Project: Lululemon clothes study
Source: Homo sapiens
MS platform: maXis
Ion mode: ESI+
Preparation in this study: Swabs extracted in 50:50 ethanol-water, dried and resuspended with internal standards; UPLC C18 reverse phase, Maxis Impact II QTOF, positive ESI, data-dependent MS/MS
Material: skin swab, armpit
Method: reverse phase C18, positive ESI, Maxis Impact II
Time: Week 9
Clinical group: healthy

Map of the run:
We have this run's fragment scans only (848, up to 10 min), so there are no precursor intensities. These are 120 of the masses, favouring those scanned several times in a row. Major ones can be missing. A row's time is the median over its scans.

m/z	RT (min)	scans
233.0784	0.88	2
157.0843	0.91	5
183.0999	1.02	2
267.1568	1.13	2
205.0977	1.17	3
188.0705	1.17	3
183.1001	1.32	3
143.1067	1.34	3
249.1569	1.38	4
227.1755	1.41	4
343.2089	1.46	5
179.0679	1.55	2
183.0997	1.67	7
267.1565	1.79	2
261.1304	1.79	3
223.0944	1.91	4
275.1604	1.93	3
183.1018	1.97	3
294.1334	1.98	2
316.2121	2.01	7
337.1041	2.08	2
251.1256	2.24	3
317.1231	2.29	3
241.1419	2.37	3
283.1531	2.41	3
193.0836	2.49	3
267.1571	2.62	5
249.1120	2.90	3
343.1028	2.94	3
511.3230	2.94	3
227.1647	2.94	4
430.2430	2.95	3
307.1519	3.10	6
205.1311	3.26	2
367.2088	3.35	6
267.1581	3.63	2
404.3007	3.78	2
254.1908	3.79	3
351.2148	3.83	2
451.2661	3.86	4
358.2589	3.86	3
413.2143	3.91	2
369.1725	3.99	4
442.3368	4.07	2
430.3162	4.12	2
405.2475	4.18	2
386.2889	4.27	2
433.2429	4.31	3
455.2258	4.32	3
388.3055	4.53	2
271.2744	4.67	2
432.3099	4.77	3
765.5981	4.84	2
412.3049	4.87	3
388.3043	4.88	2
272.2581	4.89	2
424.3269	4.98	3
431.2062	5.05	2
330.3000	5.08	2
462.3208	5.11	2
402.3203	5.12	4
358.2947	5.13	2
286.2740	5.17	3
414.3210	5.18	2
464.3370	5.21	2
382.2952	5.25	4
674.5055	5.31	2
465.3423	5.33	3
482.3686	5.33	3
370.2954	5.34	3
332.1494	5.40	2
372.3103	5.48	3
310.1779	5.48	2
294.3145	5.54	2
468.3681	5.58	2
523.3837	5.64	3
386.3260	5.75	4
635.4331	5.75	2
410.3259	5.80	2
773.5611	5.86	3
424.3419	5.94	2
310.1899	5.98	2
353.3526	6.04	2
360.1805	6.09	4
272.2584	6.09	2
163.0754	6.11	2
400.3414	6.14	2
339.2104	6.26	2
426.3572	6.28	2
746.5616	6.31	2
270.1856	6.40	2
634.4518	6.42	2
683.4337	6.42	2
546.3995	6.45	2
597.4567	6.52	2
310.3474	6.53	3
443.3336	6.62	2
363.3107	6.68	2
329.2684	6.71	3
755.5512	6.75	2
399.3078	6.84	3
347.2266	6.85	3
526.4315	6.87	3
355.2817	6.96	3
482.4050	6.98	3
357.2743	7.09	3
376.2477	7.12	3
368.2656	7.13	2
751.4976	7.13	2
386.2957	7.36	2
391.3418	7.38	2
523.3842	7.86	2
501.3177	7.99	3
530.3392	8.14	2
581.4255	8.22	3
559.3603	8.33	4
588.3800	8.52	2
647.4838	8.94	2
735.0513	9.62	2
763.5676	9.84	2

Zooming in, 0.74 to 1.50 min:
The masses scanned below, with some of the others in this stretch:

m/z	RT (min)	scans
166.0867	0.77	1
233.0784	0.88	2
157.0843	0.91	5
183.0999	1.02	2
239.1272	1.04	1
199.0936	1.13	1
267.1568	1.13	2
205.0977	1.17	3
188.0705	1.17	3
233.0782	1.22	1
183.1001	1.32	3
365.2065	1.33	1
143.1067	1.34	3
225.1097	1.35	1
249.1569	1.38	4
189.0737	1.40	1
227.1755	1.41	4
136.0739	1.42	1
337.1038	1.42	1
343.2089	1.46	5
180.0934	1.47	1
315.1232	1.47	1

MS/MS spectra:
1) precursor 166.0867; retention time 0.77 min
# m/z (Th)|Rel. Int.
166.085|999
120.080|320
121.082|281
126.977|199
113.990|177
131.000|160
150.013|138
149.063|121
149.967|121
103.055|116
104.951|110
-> Tentatively Phenylalanine, NC(Cc1ccccc1)C(=O)O (C9H11NO2, [M+H]+).

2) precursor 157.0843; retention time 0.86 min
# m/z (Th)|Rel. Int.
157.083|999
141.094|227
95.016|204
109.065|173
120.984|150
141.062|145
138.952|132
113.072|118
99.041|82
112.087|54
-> Best ion formula, uncertain: C6H14NaO3+. This scan alone may not settle the call.

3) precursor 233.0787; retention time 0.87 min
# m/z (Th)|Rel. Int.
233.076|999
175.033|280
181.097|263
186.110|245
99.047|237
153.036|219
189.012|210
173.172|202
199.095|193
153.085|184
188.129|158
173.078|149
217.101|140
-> Best ion formula, uncertain: C11H14NaO4+. Another ion of the same compound would help confirm this.

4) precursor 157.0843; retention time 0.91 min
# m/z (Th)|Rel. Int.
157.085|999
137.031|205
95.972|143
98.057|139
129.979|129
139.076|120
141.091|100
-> Best ion formula, uncertain: C6H14NaO3+. This scan alone may not settle the call.

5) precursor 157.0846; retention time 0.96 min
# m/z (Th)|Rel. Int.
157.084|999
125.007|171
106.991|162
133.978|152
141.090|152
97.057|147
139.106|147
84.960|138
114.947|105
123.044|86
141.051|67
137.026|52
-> Best ion formula, uncertain: C6H14NaO3+. This scan alone may not settle the call.

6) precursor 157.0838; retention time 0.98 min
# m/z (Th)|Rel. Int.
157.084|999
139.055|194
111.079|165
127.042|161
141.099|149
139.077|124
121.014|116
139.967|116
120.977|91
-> Best ion formula, uncertain: C6H14NaO3+.

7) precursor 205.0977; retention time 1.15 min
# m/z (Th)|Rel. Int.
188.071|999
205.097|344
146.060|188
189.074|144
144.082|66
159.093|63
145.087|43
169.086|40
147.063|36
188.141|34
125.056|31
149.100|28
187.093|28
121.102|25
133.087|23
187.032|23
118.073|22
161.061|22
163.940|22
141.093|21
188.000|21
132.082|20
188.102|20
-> [M+H]+ of C11H12N2O2, probably Tryptophan, NC(Cc1c[nH]c2ccccc12)C(=O)O. Likely class: Indoles and derivatives.
Peak assignments:
205.097: C11H13N2O2+ precursor
188.071: C11H10NO2+
159.093: C10H11N2+ tryptophan immonium
146.060: C9H8NO+
144.082: C10H10N+
Structure candidates for C11H12N2O2 [M+H]+, most likely first:
Tryptophan, NC(Cc1c[nH]c2ccccc12)C(=O)O, p=81%
something else, p=19%

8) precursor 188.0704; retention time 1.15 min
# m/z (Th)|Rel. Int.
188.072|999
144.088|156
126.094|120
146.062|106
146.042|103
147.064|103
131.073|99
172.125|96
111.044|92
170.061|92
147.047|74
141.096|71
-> Comes out with scan 7, and together they fit one molecule, C11H12N2O2, as [M+H]+ there and [M+H-NH3]+ here. That would make the ion C11H10NO2+.

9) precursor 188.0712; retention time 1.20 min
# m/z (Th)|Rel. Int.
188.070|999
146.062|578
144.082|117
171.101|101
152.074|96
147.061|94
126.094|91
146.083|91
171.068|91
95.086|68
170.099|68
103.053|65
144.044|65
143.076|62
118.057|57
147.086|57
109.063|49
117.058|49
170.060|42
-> Comes out with scan 7, and together they fit one molecule, C11H12N2O2, as [M+H]+ there and [M+H-NH3]+ here. The ion is then C11H10NO2+.

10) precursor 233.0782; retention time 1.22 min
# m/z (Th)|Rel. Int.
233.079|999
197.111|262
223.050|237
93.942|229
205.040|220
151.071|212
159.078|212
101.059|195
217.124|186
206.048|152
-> Best ion formula, uncertain: C11H14NaO4+. This scan alone may not settle the call.

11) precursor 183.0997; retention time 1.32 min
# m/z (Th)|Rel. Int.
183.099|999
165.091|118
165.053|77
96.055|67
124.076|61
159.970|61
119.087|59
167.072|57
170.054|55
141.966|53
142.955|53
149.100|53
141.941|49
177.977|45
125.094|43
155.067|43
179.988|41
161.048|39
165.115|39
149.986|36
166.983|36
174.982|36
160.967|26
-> Precursor loses H2O to 165.091, C2H4 to 155.067.

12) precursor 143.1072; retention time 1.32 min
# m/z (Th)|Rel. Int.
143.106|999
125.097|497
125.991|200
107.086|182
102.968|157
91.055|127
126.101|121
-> Likely formula C8H14O2 ([M+H]+, ion C8H15O2+).
Peak assignments:
143.106: C8H15O2+ precursor
125.097: C8H13O+
107.086: C8H11+
91.055: C7H7+
Structure candidates for C8H14O2 [M+H]+, most likely first:
gamma-Octanolactone, CCCCC1CCC(=O)O1, p=11%
4,4-dimethyloxepan-2-one, CC1(C)CCCOC(=O)C1, p=7%
something else, p=82%

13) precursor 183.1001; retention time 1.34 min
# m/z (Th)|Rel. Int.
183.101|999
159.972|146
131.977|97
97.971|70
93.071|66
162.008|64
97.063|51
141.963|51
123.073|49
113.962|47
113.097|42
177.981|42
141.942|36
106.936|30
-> Reads as inorganic or metal-containing ion.

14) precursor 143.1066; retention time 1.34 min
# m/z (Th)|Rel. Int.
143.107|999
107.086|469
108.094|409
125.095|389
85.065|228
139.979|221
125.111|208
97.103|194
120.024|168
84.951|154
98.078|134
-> Likely formula C8H14O2 ([M+H]+, ion C8H15O2+). Likely class: Lactones. This scan alone may not settle the call.
Peak assignments:
143.107: C8H15O2+ precursor
125.095: C8H13O+
107.086: C8H11+
97.103: C7H13+
85.065: C5H9O+
Structure candidates for C8H14O2 [M+H]+, most likely first:
CCCC1CCCC(=O)O1, p=26%
4,6-dimethyloxepan-2-one, CC1COC(=O)CC(C)C1, p=16%
6,7-dimethyloxepan-2-one, CC1CCCC(=O)OC1C, p=9%
gamma-Octanolactone, CCCCC1CCC(=O)O1, p=7%
something else, p=42%

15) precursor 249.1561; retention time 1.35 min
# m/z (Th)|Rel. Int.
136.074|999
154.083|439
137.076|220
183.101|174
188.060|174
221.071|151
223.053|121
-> Best ion formula, uncertain: C12H22N2NaO2+.
Peak assignments:
154.083: C6H13NNaO2+
136.074: C6H11NNaO+

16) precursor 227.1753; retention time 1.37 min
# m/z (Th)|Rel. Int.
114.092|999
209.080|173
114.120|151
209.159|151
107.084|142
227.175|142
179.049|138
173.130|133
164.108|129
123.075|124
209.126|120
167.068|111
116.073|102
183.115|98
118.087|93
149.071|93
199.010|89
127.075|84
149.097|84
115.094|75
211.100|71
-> Ion formula C12H23N2O2+; adduct and structure open. This scan alone may not settle the call.
Peak assignments:
227.175: C12H23N2O2+ precursor
183.115: C9H15N2O2+
173.130: C8H17N2O2+
164.108: C10H14NO+
149.097: C10H13O+
127.075: C7H11O2+
118.087: C5H12NO2+
114.092: C6H12NO+
107.084: C8H11+

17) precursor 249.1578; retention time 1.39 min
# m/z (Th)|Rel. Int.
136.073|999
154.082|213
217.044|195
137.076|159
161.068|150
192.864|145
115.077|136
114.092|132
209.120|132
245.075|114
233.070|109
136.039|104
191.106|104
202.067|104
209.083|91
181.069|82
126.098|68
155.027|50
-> Ion formula C12H22N2NaO2+; adduct and structure open. This scan alone may not settle the call.
Peak assignments:
191.106: C10H16NaO2+
161.068: C7H10N2NaO+
154.082: C6H13NNaO2+
136.073: C6H11NNaO+
115.077: C6H11O2+
114.092: C6H12NO+

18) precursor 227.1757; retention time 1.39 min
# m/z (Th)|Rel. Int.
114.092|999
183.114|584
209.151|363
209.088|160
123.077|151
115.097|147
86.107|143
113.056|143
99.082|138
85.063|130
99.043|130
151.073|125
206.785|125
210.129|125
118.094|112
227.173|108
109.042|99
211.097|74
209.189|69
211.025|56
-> Ion formula C12H23N2O2+; adduct and structure open. This scan alone may not settle the call.
Peak assignments:
227.173: C12H23N2O2+ precursor
183.114: C9H15N2O2+
114.092: C6H12NO+
99.082: C6H11O+
99.043: C5H7O2+

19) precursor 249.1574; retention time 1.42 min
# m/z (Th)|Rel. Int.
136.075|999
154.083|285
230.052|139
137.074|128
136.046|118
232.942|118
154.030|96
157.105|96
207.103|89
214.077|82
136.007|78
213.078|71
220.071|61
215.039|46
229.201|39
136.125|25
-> Ion formula C12H22N2NaO2+; adduct and structure open. This scan alone may not settle the call.
Peak assignments:
154.083: C6H13NNaO2+

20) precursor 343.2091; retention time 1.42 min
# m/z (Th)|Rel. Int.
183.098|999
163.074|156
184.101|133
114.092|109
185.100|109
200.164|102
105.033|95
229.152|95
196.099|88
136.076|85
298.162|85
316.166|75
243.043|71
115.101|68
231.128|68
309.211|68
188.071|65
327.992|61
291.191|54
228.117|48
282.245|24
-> Ion formula C16H32NaO6+; adduct and structure open. This scan alone may not settle the call.
Peak assignments:
183.098: C8H16NaO3+

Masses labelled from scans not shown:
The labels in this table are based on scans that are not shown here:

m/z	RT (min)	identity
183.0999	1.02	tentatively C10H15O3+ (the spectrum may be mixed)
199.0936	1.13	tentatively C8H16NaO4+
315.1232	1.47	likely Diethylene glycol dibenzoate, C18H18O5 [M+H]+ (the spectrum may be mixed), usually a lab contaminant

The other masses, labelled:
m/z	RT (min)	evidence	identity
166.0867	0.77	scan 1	tentatively Phenylalanine, C9H11NO2 [M+H]+
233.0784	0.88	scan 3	tentatively C11H14NaO4+
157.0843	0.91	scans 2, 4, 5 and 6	tentatively C6H14NaO3+
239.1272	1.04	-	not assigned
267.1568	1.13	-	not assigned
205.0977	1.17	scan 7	likely Tryptophan, C11H12N2O2 [M+H]+
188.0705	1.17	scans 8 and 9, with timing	probably [M+H-NH3]+ of the molecule that gives 205.0977 (likely Tryptophan)
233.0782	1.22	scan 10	tentatively C11H14NaO4+
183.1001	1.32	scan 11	not assigned
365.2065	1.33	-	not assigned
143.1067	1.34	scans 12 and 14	probably C8H14O2 [M+H]+
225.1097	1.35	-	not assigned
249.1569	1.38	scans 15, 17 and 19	tentatively C12H22N2NaO2+
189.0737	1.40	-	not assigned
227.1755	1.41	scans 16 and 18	probably C12H23N2O2+
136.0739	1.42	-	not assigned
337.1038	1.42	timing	probably [M+Na]+ of the molecule that gives 315.1232 (likely Diethylene glycol dibenzoate), usually a lab contaminant
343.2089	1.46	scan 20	probably C16H32NaO6+
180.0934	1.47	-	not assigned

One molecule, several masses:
- At 1.17 min, 2 masses probably come from one molecule, likely Tryptophan (C11H12N2O2): 205.0977 [M+H]+ and 188.0705 [M+H-NH3]+.
- At 1.47 min, 2 masses probably come from one molecule, likely Diethylene glycol dibenzoate (C18H18O5), usually a lab contaminant: 315.1232 [M+H]+ and 337.1038 [M+Na]+.